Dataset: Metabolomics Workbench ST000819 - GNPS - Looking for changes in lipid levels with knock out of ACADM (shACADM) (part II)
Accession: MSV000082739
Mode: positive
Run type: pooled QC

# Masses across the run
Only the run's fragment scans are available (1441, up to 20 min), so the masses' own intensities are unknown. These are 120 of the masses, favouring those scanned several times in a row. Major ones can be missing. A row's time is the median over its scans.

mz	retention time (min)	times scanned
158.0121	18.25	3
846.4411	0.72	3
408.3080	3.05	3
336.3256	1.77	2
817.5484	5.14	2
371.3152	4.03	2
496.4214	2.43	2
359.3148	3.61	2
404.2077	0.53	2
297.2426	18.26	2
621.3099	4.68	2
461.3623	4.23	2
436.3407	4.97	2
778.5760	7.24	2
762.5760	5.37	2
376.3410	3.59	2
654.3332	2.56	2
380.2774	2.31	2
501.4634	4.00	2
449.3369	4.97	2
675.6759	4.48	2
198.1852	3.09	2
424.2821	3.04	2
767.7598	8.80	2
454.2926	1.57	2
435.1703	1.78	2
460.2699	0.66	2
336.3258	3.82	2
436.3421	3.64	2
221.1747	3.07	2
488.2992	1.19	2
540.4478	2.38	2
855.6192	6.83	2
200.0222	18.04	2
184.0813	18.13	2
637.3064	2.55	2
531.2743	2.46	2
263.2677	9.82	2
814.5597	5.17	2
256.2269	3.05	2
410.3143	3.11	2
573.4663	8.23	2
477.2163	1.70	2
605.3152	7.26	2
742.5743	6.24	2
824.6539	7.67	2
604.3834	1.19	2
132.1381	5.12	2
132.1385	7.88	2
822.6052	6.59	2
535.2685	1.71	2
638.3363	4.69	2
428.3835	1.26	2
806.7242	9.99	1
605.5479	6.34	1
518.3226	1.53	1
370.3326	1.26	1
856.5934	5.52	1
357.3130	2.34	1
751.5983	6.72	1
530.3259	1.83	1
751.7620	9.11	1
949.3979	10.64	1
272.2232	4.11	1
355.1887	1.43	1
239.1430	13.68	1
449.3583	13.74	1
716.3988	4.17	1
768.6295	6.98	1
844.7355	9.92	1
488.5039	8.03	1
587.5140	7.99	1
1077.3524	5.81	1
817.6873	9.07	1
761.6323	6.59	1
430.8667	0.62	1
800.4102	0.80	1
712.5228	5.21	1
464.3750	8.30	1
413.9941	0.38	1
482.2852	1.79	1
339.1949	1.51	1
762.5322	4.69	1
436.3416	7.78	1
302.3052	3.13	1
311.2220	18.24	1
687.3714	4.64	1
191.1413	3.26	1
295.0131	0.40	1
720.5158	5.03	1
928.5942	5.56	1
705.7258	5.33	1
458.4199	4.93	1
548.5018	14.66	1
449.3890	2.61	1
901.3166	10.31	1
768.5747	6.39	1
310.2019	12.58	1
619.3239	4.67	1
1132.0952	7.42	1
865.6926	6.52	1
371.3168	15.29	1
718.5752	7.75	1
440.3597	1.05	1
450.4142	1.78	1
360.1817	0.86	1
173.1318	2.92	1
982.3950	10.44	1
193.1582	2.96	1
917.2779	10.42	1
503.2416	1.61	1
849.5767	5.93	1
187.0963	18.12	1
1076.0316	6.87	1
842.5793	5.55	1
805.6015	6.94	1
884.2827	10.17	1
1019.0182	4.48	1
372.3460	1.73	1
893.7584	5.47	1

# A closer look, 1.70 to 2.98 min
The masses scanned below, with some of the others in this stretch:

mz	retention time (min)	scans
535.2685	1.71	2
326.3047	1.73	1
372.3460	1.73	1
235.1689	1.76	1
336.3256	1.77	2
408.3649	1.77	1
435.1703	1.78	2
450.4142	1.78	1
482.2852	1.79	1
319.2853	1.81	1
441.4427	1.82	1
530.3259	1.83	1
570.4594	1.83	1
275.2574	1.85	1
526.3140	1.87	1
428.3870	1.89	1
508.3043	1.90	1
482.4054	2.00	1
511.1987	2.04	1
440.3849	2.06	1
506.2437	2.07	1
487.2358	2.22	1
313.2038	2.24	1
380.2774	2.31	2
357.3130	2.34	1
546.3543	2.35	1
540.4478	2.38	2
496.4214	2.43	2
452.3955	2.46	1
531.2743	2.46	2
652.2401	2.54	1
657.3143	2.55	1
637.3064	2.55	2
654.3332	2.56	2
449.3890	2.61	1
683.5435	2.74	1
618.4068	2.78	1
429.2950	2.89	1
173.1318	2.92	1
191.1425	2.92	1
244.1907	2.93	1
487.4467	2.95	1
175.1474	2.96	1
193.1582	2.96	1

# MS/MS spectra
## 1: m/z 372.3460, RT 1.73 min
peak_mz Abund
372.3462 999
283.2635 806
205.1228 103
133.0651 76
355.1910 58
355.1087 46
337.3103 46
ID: Composition C22H46NO3+; not identified further. Confidence 0.97.
Peak assignments:
372.3462 precursor
337.3103 C22H41O2+ (loss of H2O + NH3)
283.2635 C18H35O2+ (loss of C4H11NO)

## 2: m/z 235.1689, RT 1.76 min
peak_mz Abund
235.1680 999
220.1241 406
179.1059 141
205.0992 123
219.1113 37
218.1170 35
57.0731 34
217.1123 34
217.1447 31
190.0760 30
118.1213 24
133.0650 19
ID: Composition C15H23O2+; not identified further.

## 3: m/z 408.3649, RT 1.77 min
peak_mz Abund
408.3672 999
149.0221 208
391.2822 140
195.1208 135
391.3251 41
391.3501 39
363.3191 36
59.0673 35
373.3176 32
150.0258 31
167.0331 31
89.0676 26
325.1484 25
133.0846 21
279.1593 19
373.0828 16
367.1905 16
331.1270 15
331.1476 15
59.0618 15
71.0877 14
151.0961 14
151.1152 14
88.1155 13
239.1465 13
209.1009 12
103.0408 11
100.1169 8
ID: Best ion formula, uncertain: C22H50NO5+. This scan alone may not settle the call.

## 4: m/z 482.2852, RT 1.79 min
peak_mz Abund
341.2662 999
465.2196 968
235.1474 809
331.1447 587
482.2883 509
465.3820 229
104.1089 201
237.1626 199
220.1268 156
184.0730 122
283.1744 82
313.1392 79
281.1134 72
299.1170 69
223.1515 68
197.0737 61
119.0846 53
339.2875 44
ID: Composition C22H45NO8P+; not identified further.

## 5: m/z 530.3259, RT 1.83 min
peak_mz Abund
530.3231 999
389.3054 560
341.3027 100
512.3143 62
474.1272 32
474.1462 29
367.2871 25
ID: LPE 22:4, C27H48NO7P, [M+H]+; lysophosphatidylethanolamine by its class-specific fragments.
Peak assignments:
530.3231 precursor
512.3143 C27H47NO6P+ (loss of H2O)
389.3054 C25H41O3+ (loss of C2H8NO4P)
341.3027 C21H41O3+ (loss of C6H8NO4P)

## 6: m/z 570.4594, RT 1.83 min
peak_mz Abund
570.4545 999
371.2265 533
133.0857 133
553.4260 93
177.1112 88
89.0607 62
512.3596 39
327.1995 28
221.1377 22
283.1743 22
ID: Likely formula C29H60O9 ([M+NH4]+, ion C29H64NO9+). Confidence 0.96. Class: Organooxygen compounds.
Ranked candidates for C29H60O9 [M+NH4]+:
0.23 CCCCCCCCCCCC(C)OCCOCCOCCOCCOCCOCCOCCOCCO
0.06 CCCCCCCCCCCCCOCCOCCOCCOCCOCCOCCOCCOCCO
0.03 CCCCCCC(CCCCCC)OCCOCCOCCOCCOCCOCCOCCOCCO (in silico)
0.68 not listed
Peak assignments:
570.4545 precursor
371.2265 C16H35O9+ (loss of C13H29N)
327.1995 C14H31O8+
283.1743 C12H27O7+
221.1377 C10H21O5+
177.1112 C8H17O4+
133.0857 C6H13O3+
89.0607 C4H9O2+

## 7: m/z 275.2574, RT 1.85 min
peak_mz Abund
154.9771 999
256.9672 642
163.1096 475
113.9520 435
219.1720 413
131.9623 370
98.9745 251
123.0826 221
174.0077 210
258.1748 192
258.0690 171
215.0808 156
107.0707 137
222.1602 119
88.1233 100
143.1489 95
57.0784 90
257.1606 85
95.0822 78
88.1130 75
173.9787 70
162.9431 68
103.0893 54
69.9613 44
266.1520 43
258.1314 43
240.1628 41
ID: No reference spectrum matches. Formula: undetermined. By mass alone: 107.0707 C4H11O3+.

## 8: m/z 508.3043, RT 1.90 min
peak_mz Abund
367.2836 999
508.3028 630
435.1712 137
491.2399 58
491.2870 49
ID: Composition C24H47NO8P+; not identified further. Confidence 0.97. Class: Glycerophospholipids.
Peak assignments:
508.3028 precursor
367.2836 C22H39O4+ (loss of C2H8NO4P)

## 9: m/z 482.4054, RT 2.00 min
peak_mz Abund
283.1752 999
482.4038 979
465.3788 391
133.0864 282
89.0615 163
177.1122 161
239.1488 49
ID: Likely formula C25H52O7 ([M+NH4]+, ion C25H56NO7+). Confidence 0.94. Class: Organooxygen compounds.
Ranked candidates for C25H52O7 [M+NH4]+:
0.22 CCCCCCCCCCCCCOCCOCCOCCOCCOCCOCCO
0.10 CCCCCCCCCCCC(C)OCCOCCOCCOCCOCCOCCO (in silico)
0.68 not listed
Peak assignments:
482.4038 precursor
465.3788 C25H53O7+ (loss of NH3)
283.1752 C12H27O7+ (loss of C13H29N)
239.1488 C10H23O6+

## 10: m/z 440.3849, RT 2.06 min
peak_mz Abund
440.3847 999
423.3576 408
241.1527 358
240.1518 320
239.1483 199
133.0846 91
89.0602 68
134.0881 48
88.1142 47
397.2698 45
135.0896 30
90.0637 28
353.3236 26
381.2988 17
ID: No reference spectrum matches. Formula: undetermined. Neutral losses: NH3 to 423.3576. By mass alone: 89.0602 C4H9O2+. Commonly read as 89.0602 (polyethylene glycol unit), though other structures fit.

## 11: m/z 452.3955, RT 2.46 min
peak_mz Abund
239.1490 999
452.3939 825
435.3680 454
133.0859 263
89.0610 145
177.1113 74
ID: Likely formula C24H50O6 ([M+NH4]+, ion C24H54NO6+). Confidence 0.98. Class: Organooxygen compounds.
Ranked candidates for C24H50O6 [M+NH4]+:
0.43 CCCCCCCCCCCCCCOCCOCCOCCOCCOCCO
0.05 CCCCCCCCCCCCC(C)OCCOCCOCCOCCOCCO (in silico)
0.52 not listed
Peak assignments:
452.3939 precursor
435.3680 C24H51O6+ (loss of NH3)
239.1490 C10H23O6+

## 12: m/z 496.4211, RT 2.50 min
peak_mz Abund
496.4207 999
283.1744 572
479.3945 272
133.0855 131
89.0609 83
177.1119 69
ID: Likely formula C26H54O7 ([M+NH4]+, ion C26H58NO7+). Confidence 0.99.
Peak assignments:
496.4207 precursor
479.3945 C26H55O7+ (loss of NH3)
283.1744 C12H27O7+

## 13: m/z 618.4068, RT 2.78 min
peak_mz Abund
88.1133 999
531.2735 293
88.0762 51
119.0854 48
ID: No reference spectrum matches. Formula: undetermined. By mass alone: 88.1133 C5H14N+, 88.0762 C4H10NO+.

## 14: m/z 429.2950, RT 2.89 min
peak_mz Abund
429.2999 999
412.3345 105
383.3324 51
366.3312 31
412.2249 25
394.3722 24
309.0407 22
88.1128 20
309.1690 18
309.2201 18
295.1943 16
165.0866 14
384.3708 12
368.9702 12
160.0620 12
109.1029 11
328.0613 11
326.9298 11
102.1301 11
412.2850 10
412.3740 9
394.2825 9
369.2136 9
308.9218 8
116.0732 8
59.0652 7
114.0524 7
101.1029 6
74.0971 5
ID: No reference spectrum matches. Formula: undetermined. By mass alone: 88.1128 C5H14N+, 74.0971 C4H12N+.

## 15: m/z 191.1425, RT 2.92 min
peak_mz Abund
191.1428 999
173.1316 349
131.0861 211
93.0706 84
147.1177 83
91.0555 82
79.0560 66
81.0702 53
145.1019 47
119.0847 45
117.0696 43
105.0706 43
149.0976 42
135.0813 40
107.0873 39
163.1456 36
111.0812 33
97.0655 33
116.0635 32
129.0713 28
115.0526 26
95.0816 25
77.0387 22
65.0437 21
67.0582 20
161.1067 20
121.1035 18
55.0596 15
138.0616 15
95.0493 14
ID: Composition C13H19O+; not identified further. Confidence 1.00.
Peak assignments:
191.1428 precursor
173.1316 C13H17+ (loss of H2O)
147.1177 C11H15+ (loss of C2H4O)
145.1019 C11H13+ (loss of C2H6O)
135.0813 C9H11O+ (loss of C4H8)
131.0861 C10H11+ (loss of C3H8O)
119.0847 C9H11+ (loss of C4H8O)
117.0696 C9H9+ (loss of C4H10O)
111.0812 C7H11O+ (loss of C6H8)
105.0706 C8H9+ (loss of C5H10O)
97.0655 C6H9O+ (loss of C7H10)
95.0493 C6H7O+ (loss of C7H12)
93.0706 C7H9+ (loss of C6H10O)
91.0555 C7H7+ (loss of C6H12O)
81.0702 C6H9+ (loss of C7H10O)
77.0387 C6H5+ (loss of C7H14O)

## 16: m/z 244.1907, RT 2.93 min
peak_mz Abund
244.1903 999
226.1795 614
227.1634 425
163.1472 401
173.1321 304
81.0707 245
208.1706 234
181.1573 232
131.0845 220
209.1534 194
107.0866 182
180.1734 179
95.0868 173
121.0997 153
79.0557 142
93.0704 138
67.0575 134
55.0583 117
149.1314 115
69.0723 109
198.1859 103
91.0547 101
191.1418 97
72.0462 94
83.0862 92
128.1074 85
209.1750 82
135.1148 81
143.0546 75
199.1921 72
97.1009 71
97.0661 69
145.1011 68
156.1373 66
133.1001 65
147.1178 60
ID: Composition C13H26NO3+; not identified further. Confidence 1.00.
Peak assignments:
244.1903 precursor
227.1634 C13H23O3+ (loss of NH3)
226.1795 C13H24NO2+ (loss of H2O)
209.1534 C13H21O2+ (loss of H2O + NH3)
208.1706 C13H22NO+ (loss of 2 H2O)
198.1859 C12H24NO+ (loss of CH2O2)
191.1418 C13H19O+ (loss of 2 H2O + NH3)
180.1734 C12H22N+ (loss of CH2O2 + H2O)
173.1321 C13H17+
163.1472 C12H19+
156.1373 C9H18NO+ (loss of C4H8O2)
149.1314 C11H17+
147.1178 C11H15+
145.1011 C11H13+
133.1001 C10H13+
131.0845 C10H11+
128.1074 C7H14NO+ (loss of C6H12O2)
107.0866 C8H11+
97.1009 C7H13+ (loss of C6H13NO3)
95.0868 C7H11+ (loss of C6H15NO3)
93.0704 C7H9+
91.0547 C7H7+
83.0862 C6H11+ (loss of C7H15NO3)
81.0707 C6H9+ (loss of C7H17NO3)

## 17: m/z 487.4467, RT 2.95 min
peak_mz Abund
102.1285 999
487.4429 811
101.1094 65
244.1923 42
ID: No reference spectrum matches. Candidate ion formulas, none certain: C28H59N2O4+ 0.73. If C28H59N2O4+: assigned ions: 244.1923 C13H26NO3+, 102.1285 C6H16N+.

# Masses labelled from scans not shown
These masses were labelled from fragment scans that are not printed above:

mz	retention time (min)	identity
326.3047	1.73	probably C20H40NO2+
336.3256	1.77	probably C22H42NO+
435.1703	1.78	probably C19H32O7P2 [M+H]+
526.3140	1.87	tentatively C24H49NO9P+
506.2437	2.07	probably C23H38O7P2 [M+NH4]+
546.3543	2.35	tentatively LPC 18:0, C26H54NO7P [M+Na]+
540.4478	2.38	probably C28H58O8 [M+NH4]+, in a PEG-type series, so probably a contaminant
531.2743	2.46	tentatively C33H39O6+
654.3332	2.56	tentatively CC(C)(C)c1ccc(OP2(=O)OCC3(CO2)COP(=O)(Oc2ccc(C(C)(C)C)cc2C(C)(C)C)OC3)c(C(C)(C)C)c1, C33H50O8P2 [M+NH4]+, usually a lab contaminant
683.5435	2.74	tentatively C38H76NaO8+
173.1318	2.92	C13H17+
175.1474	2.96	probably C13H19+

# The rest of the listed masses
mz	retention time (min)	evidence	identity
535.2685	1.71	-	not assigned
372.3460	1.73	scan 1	C22H46NO3+
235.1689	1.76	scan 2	probably C15H23O2+
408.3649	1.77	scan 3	tentatively C22H50NO5+
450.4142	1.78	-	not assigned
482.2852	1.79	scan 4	probably C22H45NO8P+
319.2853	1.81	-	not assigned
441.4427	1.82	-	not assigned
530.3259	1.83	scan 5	LPE 22:4, C27H48NO7P [M+H]+
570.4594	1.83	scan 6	probably C29H60O9 [M+NH4]+
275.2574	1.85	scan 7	not assigned
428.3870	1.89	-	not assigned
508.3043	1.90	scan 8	C24H47NO8P+
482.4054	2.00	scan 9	probably C25H52O7 [M+NH4]+, in a PEG-type series, so probably a contaminant
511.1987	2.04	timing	probably [M+Na]+ of the molecule that gives 506.2437 (C23H38O7P2)
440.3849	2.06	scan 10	not assigned
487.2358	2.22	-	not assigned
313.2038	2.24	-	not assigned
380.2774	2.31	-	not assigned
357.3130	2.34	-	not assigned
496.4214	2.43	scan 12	probably C26H54O7 [M+NH4]+, in a PEG-type series, so probably a contaminant
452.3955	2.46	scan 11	probably C24H50O6 [M+NH4]+, in a PEG-type series, so probably a contaminant
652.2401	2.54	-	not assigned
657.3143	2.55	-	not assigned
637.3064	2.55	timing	probably [M+H]+ of the molecule that gives 654.3332 (C33H50O8P2), usually a lab contaminant
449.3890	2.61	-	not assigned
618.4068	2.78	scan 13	not assigned
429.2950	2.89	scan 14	not assigned
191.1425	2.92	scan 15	C13H19O+
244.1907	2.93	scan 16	C13H26NO3+
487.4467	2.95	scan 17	not assigned
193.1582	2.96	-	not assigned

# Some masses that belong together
- At 2.07 min, 2 masses probably come from one molecule, C23H38O7P2: 506.2437 [M+NH4]+ and 511.1987 [M+Na]+.
- At 2.56 min, 2 masses probably come from one molecule, tentatively CC(C)(C)c1ccc(OP2(=O)OCC3(CO2)COP(=O)(Oc2ccc(C(C)(C)C)cc2C(C)(C)C)OC3)c(C(C)(C)C)c1 (C33H50O8P2), usually a lab contaminant: 654.3332 [M+NH4]+ and 637.3064 [M+H]+.